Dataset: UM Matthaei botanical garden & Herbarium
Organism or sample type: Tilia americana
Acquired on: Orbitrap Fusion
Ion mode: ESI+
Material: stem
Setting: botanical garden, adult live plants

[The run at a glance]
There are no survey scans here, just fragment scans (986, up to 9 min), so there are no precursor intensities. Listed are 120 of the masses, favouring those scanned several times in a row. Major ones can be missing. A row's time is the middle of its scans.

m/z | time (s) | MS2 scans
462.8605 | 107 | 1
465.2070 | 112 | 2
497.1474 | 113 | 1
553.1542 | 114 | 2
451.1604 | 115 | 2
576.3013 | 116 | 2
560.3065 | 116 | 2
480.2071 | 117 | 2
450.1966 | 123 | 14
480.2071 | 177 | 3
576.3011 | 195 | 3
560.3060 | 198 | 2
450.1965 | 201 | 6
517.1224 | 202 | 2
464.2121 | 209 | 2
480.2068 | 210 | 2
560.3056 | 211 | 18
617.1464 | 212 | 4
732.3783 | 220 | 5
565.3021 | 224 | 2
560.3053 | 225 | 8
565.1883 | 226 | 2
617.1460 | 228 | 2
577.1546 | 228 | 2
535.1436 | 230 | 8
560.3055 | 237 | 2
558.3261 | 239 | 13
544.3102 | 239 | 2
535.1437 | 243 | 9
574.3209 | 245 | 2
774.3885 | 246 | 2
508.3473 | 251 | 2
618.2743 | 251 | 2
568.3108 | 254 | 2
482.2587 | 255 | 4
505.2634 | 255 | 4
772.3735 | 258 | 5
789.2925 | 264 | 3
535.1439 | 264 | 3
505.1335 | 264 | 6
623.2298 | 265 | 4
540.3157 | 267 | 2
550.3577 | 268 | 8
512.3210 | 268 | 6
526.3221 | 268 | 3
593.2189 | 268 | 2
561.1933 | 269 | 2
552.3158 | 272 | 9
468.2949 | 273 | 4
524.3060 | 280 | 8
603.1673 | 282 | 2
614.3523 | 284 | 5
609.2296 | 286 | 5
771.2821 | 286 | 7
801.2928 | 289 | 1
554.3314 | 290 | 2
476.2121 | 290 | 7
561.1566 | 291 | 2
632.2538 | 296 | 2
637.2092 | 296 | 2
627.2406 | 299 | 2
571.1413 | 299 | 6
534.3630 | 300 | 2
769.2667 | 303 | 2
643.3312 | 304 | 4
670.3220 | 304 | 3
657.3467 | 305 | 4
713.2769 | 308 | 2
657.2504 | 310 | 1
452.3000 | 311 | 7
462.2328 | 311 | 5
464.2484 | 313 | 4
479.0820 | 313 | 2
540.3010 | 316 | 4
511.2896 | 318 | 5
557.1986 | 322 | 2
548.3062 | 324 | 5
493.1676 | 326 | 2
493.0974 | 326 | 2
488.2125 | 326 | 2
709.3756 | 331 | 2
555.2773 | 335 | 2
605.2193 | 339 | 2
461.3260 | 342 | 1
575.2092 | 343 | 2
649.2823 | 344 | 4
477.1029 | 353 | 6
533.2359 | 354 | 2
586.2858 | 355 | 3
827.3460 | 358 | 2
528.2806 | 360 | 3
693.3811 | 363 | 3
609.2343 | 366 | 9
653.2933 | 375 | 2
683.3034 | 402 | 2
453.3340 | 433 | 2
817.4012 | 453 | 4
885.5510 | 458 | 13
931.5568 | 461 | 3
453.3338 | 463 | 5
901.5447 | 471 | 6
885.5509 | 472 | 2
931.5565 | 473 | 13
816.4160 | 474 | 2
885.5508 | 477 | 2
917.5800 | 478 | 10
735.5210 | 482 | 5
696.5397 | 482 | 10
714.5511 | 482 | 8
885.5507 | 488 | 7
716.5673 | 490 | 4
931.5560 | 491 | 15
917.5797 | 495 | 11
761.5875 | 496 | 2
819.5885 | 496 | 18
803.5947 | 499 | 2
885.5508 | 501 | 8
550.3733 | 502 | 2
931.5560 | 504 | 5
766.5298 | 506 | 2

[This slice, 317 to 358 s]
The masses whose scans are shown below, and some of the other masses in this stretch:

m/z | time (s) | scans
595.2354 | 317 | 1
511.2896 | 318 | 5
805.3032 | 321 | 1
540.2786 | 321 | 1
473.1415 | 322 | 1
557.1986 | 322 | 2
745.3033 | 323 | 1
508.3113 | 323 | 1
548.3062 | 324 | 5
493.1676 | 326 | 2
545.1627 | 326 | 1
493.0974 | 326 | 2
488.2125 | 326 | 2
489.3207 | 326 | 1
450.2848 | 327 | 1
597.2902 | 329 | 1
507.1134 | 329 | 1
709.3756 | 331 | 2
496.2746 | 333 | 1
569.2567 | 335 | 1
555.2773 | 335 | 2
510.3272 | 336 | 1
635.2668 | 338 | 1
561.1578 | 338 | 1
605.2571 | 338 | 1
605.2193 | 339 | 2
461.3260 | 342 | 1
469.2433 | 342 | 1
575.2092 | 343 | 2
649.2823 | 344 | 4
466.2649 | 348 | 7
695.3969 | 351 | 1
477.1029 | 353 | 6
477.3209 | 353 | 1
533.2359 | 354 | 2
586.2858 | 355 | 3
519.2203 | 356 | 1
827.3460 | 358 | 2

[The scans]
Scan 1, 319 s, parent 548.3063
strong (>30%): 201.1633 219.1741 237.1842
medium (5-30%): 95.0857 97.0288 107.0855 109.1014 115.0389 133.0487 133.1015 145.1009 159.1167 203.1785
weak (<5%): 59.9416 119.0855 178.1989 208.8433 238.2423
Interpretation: C26H46NO11+; most likely C26H42O11 as [M+NH4]+. No structure assigned. Estimated probability 0.95.

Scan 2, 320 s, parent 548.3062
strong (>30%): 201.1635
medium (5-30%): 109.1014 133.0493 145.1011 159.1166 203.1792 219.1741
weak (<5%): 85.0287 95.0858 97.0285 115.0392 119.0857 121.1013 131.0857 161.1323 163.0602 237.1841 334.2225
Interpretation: Assigned ions: 219.1741 C15H23O+, 201.1635 C15H21+. C26H46NO11+; most likely C26H42O11 as [M+NH4]+. No structure assigned. Estimated probability 0.98.

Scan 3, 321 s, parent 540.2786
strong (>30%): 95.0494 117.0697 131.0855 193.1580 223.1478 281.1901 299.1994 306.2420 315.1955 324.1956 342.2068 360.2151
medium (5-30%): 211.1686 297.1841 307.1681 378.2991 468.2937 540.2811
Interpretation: Low-mass fragments fit 131.0855 C10H11+, 117.0697 C9H9+, 95.0494 C6H7O+. Ranked ion formulas (unconfirmed): C31H42NO5S+ 0.56. Top candidate: [M+H]+ of C31H41NO5S. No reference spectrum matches.

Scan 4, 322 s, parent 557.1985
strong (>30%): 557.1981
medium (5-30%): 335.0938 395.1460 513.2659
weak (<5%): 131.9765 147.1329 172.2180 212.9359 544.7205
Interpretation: Precursor loses C6H10O5 to 395.1460. Assigned product ions: 395.1460 C21H24NaO6+, 335.0938 C11H20NaO10+. Ion formula probably C27H34NaO11+.

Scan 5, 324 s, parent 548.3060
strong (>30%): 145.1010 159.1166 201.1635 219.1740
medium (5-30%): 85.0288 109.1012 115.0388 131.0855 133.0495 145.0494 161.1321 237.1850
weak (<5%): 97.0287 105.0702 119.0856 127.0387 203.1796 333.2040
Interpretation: C26H46NO11+; most likely C26H42O11 as [M+NH4]+. No structure assigned. Estimated probability 0.98.

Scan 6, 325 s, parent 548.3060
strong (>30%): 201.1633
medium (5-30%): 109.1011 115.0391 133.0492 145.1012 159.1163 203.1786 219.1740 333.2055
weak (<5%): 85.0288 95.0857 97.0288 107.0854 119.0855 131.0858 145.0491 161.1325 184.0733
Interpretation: C26H46NO11+; most likely C26H42O11 as [M+NH4]+. No structure assigned. Estimated probability 0.98.

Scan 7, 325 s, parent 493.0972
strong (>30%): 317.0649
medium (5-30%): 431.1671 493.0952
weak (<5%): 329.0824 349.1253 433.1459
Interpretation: Precursor loses C6H8O6 to 317.0649. Composition C22H21O13+; not identified further. Estimated probability 0.98.
Chance of each structure: 0.21 COc1cc(-c2[o+]c3cc(O)cc(O)c3cc2OC2OC(C(=O)O)C(O)C(O)C2O)cc(O)c1O as [M]+; 0.03 COc1c(OC2OC(C(=O)O)C(O)C(O)C2O)cc2oc(-c3ccc(O)c(O)c3)cc(=O)c2c1O as [M+H]+; 0.76 not listed

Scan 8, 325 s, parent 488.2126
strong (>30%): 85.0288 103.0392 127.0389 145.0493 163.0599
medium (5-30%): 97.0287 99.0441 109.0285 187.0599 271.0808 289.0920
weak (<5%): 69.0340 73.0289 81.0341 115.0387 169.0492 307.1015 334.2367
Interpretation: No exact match. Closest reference: 2-(hydroxymethyl)-6-[[3,4,5-trihydroxy-6-(4-prop-2-enylphenoxy)oxan-2-yl]methoxy]oxane-3,4,5-triol, C=CCc1ccc(OC2OC(COC3OC(CO)C(O)C(O)C3O)C(O)C(O)C2O)cc1 ([M+NH4]+ 476.2126), shifted by +12.0000 (+C). (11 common, 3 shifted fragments) That gives C22H30O11 ([M+NH4]+). The scaffold is a hypothesis.

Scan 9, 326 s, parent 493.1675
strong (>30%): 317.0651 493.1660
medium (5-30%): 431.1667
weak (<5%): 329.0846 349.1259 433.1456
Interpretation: Comes out with scan 8, and the two masses fit one molecule, C22H30O11, as [M+NH4]+ there and [M+Na]+ here. The ion is then C22H30NaO11+.

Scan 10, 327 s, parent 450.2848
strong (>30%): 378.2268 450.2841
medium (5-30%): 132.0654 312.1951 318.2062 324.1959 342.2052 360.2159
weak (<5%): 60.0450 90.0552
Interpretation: Ion formula probably C25H40NO6+. Estimated probability 0.59.

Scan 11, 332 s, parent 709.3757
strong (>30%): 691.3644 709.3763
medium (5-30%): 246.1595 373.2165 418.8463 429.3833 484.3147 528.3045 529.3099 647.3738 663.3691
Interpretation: Precursor loses H2O to 691.3644, CH2O2 to 663.3691, C6H12O6 to 529.3099. No formula scored well. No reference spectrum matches.

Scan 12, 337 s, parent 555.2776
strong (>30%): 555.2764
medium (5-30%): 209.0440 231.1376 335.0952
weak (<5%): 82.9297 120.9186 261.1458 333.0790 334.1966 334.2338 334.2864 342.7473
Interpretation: Fragments: 335.0952 C11H20NaO10+, 333.0790 C11H18NaO10+, 261.1458 C14H22NaO3+, 231.1376 C15H19O2+, 209.0440 C10H9O5+. Ion formula probably C26H44NaO11+. Estimated probability 0.51.

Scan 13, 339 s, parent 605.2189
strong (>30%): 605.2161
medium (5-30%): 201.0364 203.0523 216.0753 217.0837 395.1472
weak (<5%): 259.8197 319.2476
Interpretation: Ranked ion formulas (unconfirmed): C28H38NaO13+ 0.32. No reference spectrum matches.

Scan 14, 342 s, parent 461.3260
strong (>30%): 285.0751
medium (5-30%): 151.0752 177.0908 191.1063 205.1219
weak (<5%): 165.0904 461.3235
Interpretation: Composition C28H45O5+; not identified further. This scan alone may not settle the call. Much of the strong signal is not assigned to this ion.

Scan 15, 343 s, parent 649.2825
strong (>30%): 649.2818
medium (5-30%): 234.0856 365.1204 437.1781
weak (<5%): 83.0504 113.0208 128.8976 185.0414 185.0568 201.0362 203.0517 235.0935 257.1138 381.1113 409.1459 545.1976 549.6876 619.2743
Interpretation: C31H46NaO13+; most likely C31H46O13 as [M+Na]+. No structure assigned. Estimated probability 0.83.

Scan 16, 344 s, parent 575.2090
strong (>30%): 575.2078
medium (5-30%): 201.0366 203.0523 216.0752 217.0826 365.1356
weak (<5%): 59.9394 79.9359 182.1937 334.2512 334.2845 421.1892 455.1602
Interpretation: C27H36NaO12+; most likely C27H36O12 as [M+Na]+. No structure assigned. Estimated probability 0.94.
Chance of each structure for C27H36O12 [M+Na]+: 0.13 C=CCc1cc(OC)c(OC(CO)C(OC2OC(CO)C(O)C(O)C2O)c2ccc(O)c(OC)c2)c(OC)c1 (in silico); 0.08 COCC=Cc1ccc(OC(CO)C(OC2OC(CO)C(O)C(O)C2O)c2ccc(O)c(OC)c2)c(OC)c1 (in silico); 0.79 not listed

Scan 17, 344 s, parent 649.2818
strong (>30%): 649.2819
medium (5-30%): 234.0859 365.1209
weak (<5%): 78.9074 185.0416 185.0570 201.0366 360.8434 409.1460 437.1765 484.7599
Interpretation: C31H46NaO13+; most likely C31H46O13 as [M+Na]+. No structure assigned. Estimated probability 0.83.

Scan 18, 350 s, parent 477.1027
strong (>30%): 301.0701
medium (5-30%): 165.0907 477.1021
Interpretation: Precursor loses C6H8O6 to 301.0701. Assigned ions: 301.0701 C16H13O6+, 165.0907 C10H13O2+. C22H21O12+; most likely C22H20O12 as [M+H]+. No structure assigned. Estimated probability 0.84.
Chance of each structure for C22H20O12 [M+H]+: 0.05 Chrysoeriol glucuronide, COc1cc(-c2cc(=O)c3c(O)cc(OC4OC(C(=O)O)C(O)C(O)C4O)cc3o2)ccc1O; 0.04 6-O-Methylscutellarin, COc1c(OC2OC(C(=O)O)C(O)C(O)C2O)cc2oc(-c3ccc(O)cc3)cc(=O)c2c1O; 0.04 Diosmetin 7-glucuronide, COc1ccc(-c2cc(=O)c3c(O)cc(OC4OC(C(=O)O)C(O)C(O)C4O)cc3o2)cc1O; 0.87 not listed

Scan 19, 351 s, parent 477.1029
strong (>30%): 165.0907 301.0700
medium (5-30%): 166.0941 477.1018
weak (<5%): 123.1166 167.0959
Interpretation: Precursor loses C6H8O6 to 301.0700. Peaks explained: 301.0700 C16H13O6+, 165.0907 C10H13O2+. C22H21O12+; most likely C22H20O12 as [M+H]+. No structure assigned. Estimated probability 0.84.
Chance of each structure for C22H20O12 [M+H]+: 0.05 Chrysoeriol glucuronide, COc1cc(-c2cc(=O)c3c(O)cc(OC4OC(C(=O)O)C(O)C(O)C4O)cc3o2)ccc1O; 0.04 6-O-Methylscutellarin, COc1c(OC2OC(C(=O)O)C(O)C(O)C2O)cc2oc(-c3ccc(O)cc3)cc(=O)c2c1O; 0.04 Diosmetin 7-glucuronide, COc1ccc(-c2cc(=O)c3c(O)cc(OC4OC(C(=O)O)C(O)C(O)C4O)cc3o2)cc1O; 0.87 not listed

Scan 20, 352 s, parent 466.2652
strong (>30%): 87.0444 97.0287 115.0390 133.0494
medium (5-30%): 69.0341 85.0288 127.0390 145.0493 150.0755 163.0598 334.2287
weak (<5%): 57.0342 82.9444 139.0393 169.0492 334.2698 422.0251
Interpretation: Peaks explained: 145.0493 C6H9O4+, 133.0494 C5H9O4+, 115.0390 C5H7O3+, 97.0287 C5H5O2+, 87.0444 C4H7O2+, 85.0288 C4H5O2+. C21H40NO10+; most likely C21H36O10 as [M+NH4]+. No structure assigned. Estimated probability 0.95. Likely class: Prenol lipids.

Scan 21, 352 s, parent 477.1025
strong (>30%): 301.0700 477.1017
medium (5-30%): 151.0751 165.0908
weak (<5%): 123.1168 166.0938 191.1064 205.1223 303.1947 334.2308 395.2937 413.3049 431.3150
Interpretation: Peaks explained: 301.0700 C16H13O6+, 165.0908 C10H13O2+, 151.0751 C9H11O2+. C22H21O12+; most likely C22H20O12 as [M+H]+. No structure assigned. Estimated probability 0.86.

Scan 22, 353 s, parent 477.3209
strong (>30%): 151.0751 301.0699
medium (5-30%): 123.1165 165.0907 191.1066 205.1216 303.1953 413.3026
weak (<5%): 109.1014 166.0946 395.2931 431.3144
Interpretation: Assigned ions: 191.1066 C12H15O2+, 165.0907 C10H13O2+, 151.0751 C9H11O2+. Composition C28H45O6+; not identified further. Much of the strong signal is not assigned to this ion.

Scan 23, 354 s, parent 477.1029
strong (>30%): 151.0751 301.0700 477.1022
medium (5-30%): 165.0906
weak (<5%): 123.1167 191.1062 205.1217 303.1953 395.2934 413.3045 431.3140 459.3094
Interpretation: C22H21O12+; most likely C22H20O12 as [M+H]+. No structure assigned. Estimated probability 0.86.

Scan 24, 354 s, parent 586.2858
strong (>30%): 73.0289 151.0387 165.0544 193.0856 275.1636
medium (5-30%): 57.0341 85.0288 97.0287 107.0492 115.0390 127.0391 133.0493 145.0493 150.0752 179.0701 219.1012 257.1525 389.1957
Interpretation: C28H44NO12+; most likely C28H40O12 as [M+NH4]+. No structure assigned. Estimated probability 1.00.

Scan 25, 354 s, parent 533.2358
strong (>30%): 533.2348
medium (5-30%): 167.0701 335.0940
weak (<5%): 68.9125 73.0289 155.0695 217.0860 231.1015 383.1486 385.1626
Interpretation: Peaks explained: 335.0940 C11H20NaO10+, 231.1015 C14H15O3+, 167.0701 C9H11O3+. C26H38NaO10+; most likely C26H38O10 as [M+Na]+. No structure assigned. Estimated probability 0.78.

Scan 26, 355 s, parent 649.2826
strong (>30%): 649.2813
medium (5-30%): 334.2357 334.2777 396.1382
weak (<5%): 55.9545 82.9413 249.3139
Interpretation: C31H46NaO13+; most likely C31H46O13 as [M+Na]+. No structure assigned. This scan alone may not settle the call. Estimated probability 0.76.

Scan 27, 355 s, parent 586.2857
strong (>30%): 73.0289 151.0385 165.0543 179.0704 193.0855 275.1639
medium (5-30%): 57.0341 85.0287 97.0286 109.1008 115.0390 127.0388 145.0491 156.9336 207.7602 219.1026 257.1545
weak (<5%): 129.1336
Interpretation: C28H44NO12+; most likely C28H40O12 as [M+NH4]+. No structure assigned. Estimated probability 1.00.

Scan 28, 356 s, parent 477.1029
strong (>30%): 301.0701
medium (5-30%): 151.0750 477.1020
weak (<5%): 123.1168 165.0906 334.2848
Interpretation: C22H21O12+; most likely C22H20O12 as [M+H]+. No structure assigned. Estimated probability 0.84.

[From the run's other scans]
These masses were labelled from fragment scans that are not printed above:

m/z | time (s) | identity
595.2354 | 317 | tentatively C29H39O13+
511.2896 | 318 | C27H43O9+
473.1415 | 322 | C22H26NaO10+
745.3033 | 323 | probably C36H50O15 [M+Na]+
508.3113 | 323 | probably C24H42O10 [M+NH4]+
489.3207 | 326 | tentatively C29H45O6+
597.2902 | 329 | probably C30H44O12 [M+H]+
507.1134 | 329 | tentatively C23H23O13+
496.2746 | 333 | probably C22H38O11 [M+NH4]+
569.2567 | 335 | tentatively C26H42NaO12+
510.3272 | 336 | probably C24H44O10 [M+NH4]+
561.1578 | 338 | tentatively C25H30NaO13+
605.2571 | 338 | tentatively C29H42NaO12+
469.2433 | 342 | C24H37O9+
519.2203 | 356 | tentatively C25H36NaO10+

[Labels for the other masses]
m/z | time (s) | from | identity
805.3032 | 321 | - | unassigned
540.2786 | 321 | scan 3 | unassigned
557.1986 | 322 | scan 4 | tentatively C27H34NaO11+
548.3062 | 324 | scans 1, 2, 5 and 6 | probably C26H42O11 [M+NH4]+
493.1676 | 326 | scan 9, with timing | probably [M+Na]+ of the molecule that gives 488.2125 (C22H30O11)
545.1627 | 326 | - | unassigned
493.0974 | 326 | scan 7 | C22H21O13+
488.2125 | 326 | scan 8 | probably C22H30O11 [M+NH4]+
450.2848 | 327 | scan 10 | tentatively C25H40NO6+
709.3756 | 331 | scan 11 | unassigned
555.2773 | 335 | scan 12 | tentatively C26H44NaO11+
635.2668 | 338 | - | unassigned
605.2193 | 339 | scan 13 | unassigned
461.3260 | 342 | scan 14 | probably C28H45O5+ (the spectrum may be mixed)
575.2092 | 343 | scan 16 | probably C27H36O12 [M+Na]+
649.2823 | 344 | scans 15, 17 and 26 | probably C31H46O13 [M+Na]+
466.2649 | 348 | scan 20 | probably C21H36O10 [M+NH4]+
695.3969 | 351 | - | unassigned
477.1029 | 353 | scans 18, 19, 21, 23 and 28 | probably C22H20O12 [M+H]+
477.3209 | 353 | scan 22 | probably C28H45O6+ (the spectrum may be mixed)
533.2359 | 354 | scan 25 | probably C26H38O10 [M+Na]+
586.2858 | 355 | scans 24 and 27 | probably C28H40O12 [M+NH4]+
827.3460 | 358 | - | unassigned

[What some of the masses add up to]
- At 326 s, 2 masses probably come from one molecule, C22H30O11: 488.2125 [M+NH4]+ and 493.1676 [M+Na]+.